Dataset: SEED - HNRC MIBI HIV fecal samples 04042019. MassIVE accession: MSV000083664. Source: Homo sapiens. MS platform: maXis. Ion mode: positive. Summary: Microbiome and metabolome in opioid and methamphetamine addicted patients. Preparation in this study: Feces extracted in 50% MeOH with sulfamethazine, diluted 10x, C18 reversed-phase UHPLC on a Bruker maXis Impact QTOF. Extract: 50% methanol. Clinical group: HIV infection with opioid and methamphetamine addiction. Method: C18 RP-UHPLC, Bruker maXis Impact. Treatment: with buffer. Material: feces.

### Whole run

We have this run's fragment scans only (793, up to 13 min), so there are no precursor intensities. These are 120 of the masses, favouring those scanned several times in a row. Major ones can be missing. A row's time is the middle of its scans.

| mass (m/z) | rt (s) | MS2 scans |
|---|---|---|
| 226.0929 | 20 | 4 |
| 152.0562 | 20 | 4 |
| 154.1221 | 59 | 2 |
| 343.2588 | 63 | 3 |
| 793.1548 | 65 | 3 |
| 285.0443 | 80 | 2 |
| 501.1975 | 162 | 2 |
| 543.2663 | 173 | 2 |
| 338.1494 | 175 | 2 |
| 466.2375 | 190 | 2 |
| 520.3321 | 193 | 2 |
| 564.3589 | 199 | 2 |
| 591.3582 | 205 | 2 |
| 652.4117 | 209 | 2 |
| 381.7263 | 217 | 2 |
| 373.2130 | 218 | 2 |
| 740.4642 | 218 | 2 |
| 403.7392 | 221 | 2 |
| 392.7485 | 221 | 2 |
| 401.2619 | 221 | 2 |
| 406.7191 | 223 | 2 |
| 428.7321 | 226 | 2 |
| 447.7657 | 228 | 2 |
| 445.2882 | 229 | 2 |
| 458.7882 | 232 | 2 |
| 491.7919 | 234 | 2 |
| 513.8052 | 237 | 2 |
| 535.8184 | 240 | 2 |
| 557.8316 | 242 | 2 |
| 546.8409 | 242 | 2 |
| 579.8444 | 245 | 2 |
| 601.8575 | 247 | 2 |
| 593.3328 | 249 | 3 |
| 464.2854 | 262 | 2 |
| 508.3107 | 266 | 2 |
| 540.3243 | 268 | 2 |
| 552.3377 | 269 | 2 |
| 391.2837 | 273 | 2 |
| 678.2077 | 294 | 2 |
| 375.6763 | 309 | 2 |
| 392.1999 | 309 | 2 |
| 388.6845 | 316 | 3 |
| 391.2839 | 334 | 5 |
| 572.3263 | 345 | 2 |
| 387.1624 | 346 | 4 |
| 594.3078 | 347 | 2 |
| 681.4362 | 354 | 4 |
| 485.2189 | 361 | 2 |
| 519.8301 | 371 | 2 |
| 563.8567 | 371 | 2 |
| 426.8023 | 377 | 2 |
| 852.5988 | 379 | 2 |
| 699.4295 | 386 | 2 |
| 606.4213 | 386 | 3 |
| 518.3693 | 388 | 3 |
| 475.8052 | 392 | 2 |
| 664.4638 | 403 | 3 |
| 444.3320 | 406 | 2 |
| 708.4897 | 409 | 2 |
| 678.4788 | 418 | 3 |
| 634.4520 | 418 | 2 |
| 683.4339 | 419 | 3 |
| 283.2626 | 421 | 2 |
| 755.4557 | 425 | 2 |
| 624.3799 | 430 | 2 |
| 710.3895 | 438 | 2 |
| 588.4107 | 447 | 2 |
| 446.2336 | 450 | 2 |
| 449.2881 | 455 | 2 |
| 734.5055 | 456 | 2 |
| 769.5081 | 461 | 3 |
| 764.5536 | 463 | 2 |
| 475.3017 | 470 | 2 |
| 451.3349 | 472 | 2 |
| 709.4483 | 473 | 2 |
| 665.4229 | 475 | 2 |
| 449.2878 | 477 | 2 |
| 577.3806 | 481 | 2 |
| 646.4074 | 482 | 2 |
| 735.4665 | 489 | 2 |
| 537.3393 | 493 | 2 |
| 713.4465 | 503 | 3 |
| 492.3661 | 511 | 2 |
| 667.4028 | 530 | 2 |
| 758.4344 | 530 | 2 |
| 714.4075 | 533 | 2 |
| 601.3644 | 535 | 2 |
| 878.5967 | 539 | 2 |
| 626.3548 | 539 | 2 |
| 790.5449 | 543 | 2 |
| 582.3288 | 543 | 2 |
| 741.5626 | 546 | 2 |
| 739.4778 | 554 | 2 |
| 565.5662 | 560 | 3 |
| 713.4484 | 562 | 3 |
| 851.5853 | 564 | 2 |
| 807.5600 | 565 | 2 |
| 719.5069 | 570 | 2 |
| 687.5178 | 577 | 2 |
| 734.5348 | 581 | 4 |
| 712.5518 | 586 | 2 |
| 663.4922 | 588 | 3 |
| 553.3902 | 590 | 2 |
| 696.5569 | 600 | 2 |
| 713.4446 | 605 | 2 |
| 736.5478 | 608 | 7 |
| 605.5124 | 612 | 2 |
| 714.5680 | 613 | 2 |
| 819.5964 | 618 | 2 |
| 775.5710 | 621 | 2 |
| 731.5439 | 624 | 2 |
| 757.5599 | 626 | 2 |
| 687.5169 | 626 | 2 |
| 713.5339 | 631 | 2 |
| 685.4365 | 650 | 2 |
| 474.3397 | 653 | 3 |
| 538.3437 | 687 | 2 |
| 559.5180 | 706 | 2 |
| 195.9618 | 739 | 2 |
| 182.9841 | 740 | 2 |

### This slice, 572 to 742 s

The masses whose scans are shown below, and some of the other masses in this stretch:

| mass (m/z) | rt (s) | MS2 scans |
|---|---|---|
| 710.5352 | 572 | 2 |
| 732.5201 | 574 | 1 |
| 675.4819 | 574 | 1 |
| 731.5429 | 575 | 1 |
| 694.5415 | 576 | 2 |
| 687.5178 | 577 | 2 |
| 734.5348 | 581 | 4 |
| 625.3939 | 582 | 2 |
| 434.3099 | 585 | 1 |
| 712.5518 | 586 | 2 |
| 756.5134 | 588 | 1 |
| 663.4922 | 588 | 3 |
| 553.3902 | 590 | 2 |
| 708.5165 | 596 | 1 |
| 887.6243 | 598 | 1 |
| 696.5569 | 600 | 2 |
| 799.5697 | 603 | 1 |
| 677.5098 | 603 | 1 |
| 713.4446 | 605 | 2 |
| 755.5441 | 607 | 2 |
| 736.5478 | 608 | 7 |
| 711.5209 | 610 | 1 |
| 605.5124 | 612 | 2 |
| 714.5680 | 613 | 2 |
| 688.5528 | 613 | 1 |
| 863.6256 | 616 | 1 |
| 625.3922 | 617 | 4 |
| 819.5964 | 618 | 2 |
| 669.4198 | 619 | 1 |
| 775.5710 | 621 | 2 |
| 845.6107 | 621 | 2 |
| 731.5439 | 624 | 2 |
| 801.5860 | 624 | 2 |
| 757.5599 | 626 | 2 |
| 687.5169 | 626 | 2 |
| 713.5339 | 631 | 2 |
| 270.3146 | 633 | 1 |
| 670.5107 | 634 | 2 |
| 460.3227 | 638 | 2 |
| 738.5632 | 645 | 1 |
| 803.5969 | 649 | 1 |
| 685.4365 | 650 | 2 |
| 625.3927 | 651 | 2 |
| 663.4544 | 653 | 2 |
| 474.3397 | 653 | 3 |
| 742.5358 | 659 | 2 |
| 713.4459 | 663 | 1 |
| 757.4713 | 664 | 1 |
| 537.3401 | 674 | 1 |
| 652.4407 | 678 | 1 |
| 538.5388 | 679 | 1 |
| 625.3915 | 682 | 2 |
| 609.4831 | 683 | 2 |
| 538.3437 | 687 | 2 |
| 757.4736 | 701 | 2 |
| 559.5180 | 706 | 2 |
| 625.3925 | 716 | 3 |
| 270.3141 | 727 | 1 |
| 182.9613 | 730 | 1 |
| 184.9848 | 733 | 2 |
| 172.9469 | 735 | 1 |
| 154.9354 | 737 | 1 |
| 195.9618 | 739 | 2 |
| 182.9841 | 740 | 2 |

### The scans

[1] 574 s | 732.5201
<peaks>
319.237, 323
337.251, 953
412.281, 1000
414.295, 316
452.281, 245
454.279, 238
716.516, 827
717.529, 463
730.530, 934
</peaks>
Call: Ion formula probably C44H71NNaO6+. This scan alone may not settle the call.

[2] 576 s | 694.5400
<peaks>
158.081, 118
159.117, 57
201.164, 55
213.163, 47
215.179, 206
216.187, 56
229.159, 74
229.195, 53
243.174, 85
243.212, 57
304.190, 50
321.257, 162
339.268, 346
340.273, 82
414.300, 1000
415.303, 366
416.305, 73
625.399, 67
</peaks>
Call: [M+H-H2O]+ of C44H73NO6; a weak lead is CCCCCC=CCC=CCCCCCCCC(=O)OC1CCC2(C)C(CCC3C2CC(O)C2(C)C(C(C)CCC(=O)NCC(=O)O)CCC32)C1 or something close to it. Estimated probability 0.57.
Peak assignments:
  158.081 = C7H12NO3+
  201.164 = C15H21+
  213.163 = C16H21+
  215.179 = C16H23+
  229.195 = C17H25+
  243.174 = C17H23O+
  304.190 = C18H26NO3+
  321.257 = C24H33+
  339.268 = C24H35O+
  414.300 = C26H40NO3+

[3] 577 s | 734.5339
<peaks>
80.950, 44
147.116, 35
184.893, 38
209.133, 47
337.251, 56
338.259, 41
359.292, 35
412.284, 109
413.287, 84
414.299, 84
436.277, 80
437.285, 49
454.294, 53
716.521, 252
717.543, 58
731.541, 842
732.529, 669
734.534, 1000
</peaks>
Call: Ion formula probably C44H73NNaO6+. This scan alone may not settle the call.

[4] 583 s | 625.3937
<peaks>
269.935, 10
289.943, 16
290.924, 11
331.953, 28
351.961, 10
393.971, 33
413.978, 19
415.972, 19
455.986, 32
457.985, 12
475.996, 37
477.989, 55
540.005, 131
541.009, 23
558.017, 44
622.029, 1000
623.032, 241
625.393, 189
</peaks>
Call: Ion formula probably C32H58NaO10+. This ion alone may not settle the call. Much of the strong signal is not assigned to this ion.

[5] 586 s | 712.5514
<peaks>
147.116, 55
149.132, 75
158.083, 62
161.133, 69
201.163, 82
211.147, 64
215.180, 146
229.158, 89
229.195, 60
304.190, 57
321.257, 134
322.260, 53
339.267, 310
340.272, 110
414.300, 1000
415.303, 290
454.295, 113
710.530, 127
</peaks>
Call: [M+H]+ of C44H73NO6; a weak lead is CCCCCC=CCC=CCCCCCCCC(=O)OC1CCC2(C)C(CCC3C2CC(O)C2(C)C(C(C)CCC(=O)NCC(=O)O)CCC32)C1 or something close to it. Estimated probability 0.59. Class: Steroids and steroid derivatives.
Peak assignments:
  147.116 = C11H15+
  149.132 = C11H17+
  161.133 = C12H17+
  201.163 = C15H21+
  211.147 = C16H19+
  229.158 = C16H21O+
  229.195 = C17H25+
  304.190 = C18H26NO3+
  321.257 = C24H33+
  339.267 = C24H35O+
  414.300 = C26H40NO3+
  454.295 = C28H40NO4+

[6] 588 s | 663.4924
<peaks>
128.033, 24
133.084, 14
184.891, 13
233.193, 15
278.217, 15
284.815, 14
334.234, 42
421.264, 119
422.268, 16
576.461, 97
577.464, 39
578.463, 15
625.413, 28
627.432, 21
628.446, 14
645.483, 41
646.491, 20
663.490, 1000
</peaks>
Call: C36H68N2NaO7+; most likely C36H68N2O7 as [M+Na]+. No structure assigned. Estimated probability 0.92. Class: Carboxylic acids and derivatives. This scan alone may not settle the call.
Peak assignments:
  334.234 = C18H33NNaO3+
  421.264 = C21H38N2NaO5+
  576.461 = C35H62NO5+
  663.490 = precursor
Possible structures for C36H68N2O7 [M+Na]+ (probability):
  0.28 CC(C)CCCCCCCCCCCC(=O)OC(CCCCCCCCCCC(C)C)CC(=O)NCC(=O)NC(CO)C(=O)O
  0.13 NAGlySer 15:0/16:0, CCCCCCCCCCCCCCC(=O)OC(CCCCCCCC)CCCCCCC(=O)NCC(=O)NC(CO)C(=O)O
  0.10 Topostin D (D640), CCCCCCCCCCCCCC(CC(=O)NCC(=O)NC(CO)C(=O)O)OC(=O)CCCCCCCCCCCC(C)C
  0.49 none of these

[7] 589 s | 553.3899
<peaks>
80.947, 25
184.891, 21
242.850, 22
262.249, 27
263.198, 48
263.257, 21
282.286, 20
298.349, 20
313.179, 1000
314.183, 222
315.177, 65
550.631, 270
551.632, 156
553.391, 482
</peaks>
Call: Ion formula probably C30H58NaO5S+. Estimated probability 0.71.
Peak assignments:
  263.198 = C15H28NaO2+
  313.179 = C15H30NaO3S+
  553.391 = precursor
Possible structures for C30H58O5S [M+Na]+ (probability):
  0.37 Didodecyl 3,3'-sulphinylbispropionate, CCCCCCCCCCCCOC(=O)CC[S+]([O-])CCC(=O)OCCCCCCCCCCCC
  0.63 none of these

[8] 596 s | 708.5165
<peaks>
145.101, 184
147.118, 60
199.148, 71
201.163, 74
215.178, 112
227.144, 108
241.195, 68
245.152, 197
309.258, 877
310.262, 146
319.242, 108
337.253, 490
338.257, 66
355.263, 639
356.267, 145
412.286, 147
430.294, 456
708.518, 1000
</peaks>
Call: The ion is C42H71NNaO6+. This ion alone may not settle the call.

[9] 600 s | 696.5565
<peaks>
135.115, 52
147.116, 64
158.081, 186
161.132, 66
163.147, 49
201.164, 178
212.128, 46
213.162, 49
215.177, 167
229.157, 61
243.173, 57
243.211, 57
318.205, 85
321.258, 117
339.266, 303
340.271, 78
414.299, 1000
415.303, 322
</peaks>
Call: Ion formula probably C44H74NO5+. Estimated probability 0.81.
Peak assignments:
  147.116 = C11H15+
  158.081 = C7H12NO3+
  161.132 = C12H17+
  163.147 = C12H19+
  201.164 = C15H21+
  213.162 = C16H21+
  229.157 = C16H21O+
  243.173 = C17H23O+
  318.205 = C19H28NO3+
  339.266 = C24H35O+
  414.299 = C26H40NO3+

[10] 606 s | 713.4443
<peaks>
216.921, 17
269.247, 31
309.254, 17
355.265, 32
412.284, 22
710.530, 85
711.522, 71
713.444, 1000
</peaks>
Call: The ion is C36H66NaO12+. This ion alone may not settle the call.

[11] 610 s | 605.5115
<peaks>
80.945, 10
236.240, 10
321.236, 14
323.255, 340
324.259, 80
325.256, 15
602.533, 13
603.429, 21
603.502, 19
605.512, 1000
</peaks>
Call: C36H70NaO5+; most likely C36H70O5 as [M+Na]+. No structure assigned. This ion alone may not settle the call. Estimated probability 0.85.
Peak assignments:
  323.255 = C18H36NaO3+
  605.512 = precursor

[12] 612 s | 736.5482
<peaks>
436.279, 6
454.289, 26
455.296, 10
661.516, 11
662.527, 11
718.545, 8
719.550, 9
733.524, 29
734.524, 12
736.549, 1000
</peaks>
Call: C44H75NNaO6+; most likely C44H75NO6 as [M+Na]+. No structure assigned.

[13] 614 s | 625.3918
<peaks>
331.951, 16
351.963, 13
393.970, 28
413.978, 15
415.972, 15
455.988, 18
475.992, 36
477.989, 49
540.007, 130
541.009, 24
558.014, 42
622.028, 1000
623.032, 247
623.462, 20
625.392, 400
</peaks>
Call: Ion formula probably C34H57O10+. This spectrum alone may not be enough to confirm it. Much of the strong signal is not assigned to this ion.

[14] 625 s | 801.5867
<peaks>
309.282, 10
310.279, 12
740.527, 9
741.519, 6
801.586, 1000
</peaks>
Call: Ion formula probably C46H82NaO9+. This ion alone may not settle the call.

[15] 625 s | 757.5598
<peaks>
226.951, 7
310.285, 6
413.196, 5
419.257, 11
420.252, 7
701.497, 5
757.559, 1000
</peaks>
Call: Ion formula probably C44H78NaO8+. This ion alone may not settle the call.

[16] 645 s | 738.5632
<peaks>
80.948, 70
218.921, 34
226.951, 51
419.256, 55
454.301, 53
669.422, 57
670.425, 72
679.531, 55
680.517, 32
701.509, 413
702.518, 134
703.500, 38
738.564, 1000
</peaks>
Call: Ion formula probably C44H77NNaO6+. This ion alone may not settle the call.

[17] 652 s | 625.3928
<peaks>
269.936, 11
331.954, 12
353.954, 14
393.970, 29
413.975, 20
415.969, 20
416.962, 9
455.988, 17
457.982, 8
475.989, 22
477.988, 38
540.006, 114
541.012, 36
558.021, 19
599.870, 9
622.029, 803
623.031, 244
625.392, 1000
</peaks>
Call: Ion formula probably C32H58NaO10+. This ion alone may not settle the call. Much of the strong signal is not assigned to this ion.

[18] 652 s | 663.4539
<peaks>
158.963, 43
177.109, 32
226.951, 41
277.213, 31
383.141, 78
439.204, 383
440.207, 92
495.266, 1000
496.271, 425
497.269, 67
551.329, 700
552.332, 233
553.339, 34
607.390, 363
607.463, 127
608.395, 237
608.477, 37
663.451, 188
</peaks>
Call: Likely Tris(2,4-di-tert-butylphenyl)phosphate, CC(C)(C)c1ccc(OP(=O)(Oc2ccc(C(C)(C)C)cc2C(C)(C)C)Oc2ccc(C(C)(C)C)cc2C(C)(C)C)c(C(C)(C)C)c1 (C42H63O4P, [M+H]+).

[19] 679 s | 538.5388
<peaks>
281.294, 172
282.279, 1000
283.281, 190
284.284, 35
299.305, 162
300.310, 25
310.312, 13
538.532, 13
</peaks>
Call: [M+H]+ of C34H68N2O2; a weak lead is N-[2-(hexadecanoylamino)ethyl]hexadecanamide, CCCCCCCCCCCCCCCC(=O)NCCNC(=O)CCCCCCCCCCCCCCC or something close to it. What was isolated is the M+1 isotope of that ion. Estimated probability 0.53.

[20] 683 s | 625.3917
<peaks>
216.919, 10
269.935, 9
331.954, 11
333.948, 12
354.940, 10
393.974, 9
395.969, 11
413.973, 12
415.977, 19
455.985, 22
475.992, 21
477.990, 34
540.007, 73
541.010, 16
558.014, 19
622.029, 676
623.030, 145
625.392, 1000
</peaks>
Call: Ion formula probably C32H58NaO10+. This ion alone may not settle the call.

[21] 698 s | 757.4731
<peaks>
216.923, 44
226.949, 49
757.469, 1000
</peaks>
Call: Ion formula probably C38H70NaO13+. This ion alone may not settle the call.

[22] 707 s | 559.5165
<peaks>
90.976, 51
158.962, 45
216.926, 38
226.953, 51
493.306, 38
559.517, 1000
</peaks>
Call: Reads as inorganic or metal-containing ion. Estimated probability 0.65.

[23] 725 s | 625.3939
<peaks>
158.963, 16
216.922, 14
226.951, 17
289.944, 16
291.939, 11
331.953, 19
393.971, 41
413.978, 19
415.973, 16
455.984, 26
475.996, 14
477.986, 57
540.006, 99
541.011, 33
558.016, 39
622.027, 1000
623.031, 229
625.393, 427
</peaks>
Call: Ion formula probably C32H58NaO10+. This ion alone may not settle the call. Much of the strong signal is not assigned to this ion.

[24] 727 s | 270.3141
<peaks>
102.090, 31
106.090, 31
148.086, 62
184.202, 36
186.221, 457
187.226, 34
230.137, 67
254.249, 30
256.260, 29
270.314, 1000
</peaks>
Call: The ion is C18H40N+. Estimated probability 0.95. Class: Organonitrogen compounds. This scan alone may not settle the call.
Peak assignments:
  186.221 = C12H28N+
  270.314 = precursor

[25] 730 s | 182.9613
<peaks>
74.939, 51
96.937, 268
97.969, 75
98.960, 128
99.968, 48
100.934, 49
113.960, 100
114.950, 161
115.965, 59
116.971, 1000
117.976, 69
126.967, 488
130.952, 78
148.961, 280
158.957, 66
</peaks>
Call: Reads as inorganic or metal-containing ion. Estimated probability 0.80.

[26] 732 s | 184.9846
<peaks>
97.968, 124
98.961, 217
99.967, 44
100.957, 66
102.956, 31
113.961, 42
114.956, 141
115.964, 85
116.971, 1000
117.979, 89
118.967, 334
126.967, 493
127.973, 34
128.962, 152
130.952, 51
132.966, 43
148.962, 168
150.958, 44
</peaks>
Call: Reads as inorganic or metal-containing ion. Estimated probability 0.80.

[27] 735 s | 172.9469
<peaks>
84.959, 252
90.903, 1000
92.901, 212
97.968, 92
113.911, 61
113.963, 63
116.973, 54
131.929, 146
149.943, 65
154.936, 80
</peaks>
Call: Reads as inorganic or metal-containing ion. Estimated probability 0.80.

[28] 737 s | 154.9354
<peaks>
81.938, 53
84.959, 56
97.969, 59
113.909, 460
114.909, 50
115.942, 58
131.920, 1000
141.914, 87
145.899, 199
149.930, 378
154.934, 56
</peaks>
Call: Reads as inorganic or metal-containing ion. Estimated probability 0.80.

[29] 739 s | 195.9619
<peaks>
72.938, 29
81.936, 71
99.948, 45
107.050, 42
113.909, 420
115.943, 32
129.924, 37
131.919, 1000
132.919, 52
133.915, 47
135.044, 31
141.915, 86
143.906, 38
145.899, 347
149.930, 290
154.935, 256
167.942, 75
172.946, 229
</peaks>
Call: Reads as inorganic or metal-containing ion. Estimated probability 0.80.

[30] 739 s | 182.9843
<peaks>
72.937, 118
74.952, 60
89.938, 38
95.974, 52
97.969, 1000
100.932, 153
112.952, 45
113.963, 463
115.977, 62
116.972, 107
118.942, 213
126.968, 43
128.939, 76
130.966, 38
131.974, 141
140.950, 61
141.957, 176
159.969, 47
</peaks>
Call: Reads as inorganic or metal-containing ion. Estimated probability 0.80.

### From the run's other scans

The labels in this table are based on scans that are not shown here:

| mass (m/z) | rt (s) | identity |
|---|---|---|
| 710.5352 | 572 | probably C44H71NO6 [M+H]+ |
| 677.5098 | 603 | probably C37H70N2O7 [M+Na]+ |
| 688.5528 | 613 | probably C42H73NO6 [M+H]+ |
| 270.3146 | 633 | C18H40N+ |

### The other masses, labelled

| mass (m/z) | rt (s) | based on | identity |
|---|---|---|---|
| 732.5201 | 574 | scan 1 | tentatively C44H71NNaO6+ |
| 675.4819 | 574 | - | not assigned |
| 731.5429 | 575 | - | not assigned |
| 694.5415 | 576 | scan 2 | tentatively CCCCCC=CCC=CCCCCCCCC(=O)OC1CCC2(C)C(CCC3C2CC(O)C2(C)C(C(C)CCC(=O)NCC(=O)O)CCC32)C1 or an isomer, C44H73NO6 [M+H-H2O]+ |
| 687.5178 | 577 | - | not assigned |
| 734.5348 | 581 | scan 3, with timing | probably [M+Na]+ of the molecule that gives 712.5518 (C44H73NO6) |
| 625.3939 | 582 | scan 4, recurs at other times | tentatively C32H58NaO10+ (the spectrum may be mixed) (perhaps background, or a peak's tail) |
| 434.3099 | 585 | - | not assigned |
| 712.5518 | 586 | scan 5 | tentatively CCCCCC=CCC=CCCCCCCCC(=O)OC1CCC2(C)C(CCC3C2CC(O)C2(C)C(C(C)CCC(=O)NCC(=O)O)CCC32)C1 or an isomer, C44H73NO6 [M+H]+ |
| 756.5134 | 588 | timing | probably [M+2Na-H]+ of the molecule that gives 712.5518 (C44H73NO6) |
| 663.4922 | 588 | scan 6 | probably C36H68N2O7 [M+Na]+ |
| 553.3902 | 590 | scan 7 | tentatively C30H58NaO5S+ |
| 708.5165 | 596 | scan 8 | probably C42H71NNaO6+ |
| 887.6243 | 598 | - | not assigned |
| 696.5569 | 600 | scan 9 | tentatively C44H74NO5+ |
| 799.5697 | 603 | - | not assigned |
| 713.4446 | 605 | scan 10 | probably C36H66NaO12+ |
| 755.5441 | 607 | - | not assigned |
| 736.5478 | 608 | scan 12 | probably C44H75NO6 [M+Na]+ |
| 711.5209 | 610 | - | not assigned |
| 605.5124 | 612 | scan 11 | probably C36H70O5 [M+Na]+ |
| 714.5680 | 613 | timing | probably [M+H]+ of the molecule that gives 736.5478 (C44H75NO6) |
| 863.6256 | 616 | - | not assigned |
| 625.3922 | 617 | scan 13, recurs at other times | tentatively C34H57O10+ (the spectrum may be mixed) (perhaps background, or a peak's tail) |
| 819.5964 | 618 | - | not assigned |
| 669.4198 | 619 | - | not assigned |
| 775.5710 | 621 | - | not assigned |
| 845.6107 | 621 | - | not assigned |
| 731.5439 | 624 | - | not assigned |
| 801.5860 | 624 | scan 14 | tentatively C46H82NaO9+ |
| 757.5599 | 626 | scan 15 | tentatively C44H78NaO8+ |
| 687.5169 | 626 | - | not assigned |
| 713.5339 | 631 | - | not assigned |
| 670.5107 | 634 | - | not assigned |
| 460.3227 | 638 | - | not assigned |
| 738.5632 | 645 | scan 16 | tentatively C44H77NNaO6+ |
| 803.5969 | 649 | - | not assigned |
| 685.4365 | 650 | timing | probably [M+Na]+ of the molecule that gives 663.4544 (likely Tris(2,4-di-tert-butylphenyl)phosphate), usually a lab contaminant |
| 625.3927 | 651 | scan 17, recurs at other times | tentatively C32H58NaO10+ (the spectrum may be mixed) (perhaps background, or a peak's tail) |
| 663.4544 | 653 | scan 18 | likely Tris(2,4-di-tert-butylphenyl)phosphate, C42H63O4P [M+H]+, usually a lab contaminant |
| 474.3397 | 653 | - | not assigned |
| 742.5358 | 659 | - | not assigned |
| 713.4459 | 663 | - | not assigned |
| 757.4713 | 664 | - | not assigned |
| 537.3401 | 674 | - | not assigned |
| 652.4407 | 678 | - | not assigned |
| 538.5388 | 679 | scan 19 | perhaps an isotope peak of C34H69N2O2+ |
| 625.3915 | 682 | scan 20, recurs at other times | tentatively C32H58NaO10+ (perhaps background, or a peak's tail) |
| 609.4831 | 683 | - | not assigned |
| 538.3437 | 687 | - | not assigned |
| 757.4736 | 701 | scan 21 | tentatively C38H70NaO13+ |
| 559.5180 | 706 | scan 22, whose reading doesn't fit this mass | not assigned |
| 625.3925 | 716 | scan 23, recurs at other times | tentatively C32H58NaO10+ (the spectrum may be mixed) (perhaps background, or a peak's tail) |
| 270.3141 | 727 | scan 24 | probably C18H40N+ |
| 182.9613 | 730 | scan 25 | probably an inorganic or metal-containing ion |
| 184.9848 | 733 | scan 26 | probably an inorganic or metal-containing ion |
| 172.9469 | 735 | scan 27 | probably an inorganic or metal-containing ion |
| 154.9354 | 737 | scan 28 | probably an inorganic or metal-containing ion |
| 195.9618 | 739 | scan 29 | probably an inorganic or metal-containing ion |
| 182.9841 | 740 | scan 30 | probably an inorganic or metal-containing ion |

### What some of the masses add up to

- At 586 s, 3 masses probably come from one molecule, tentatively CCCCCC=CCC=CCCCCCCCC(=O)OC1CCC2(C)C(CCC3C2CC(O)C2(C)C(C(C)CCC(=O)NCC(=O)O)CCC32)C1 or an isomer (C44H73NO6): 712.5518 [M+H]+, 734.5348 [M+Na]+ and 756.5134 [M+2Na-H]+.
- At 608 s, 2 masses probably come from one molecule, C44H75NO6: 736.5478 [M+Na]+ and 714.5680 [M+H]+.
- At 653 s, 2 masses probably come from one molecule, likely Tris(2,4-di-tert-butylphenyl)phosphate (C42H63O4P), usually a lab contaminant: 663.4544 [M+H]+ and 685.4365 [M+Na]+.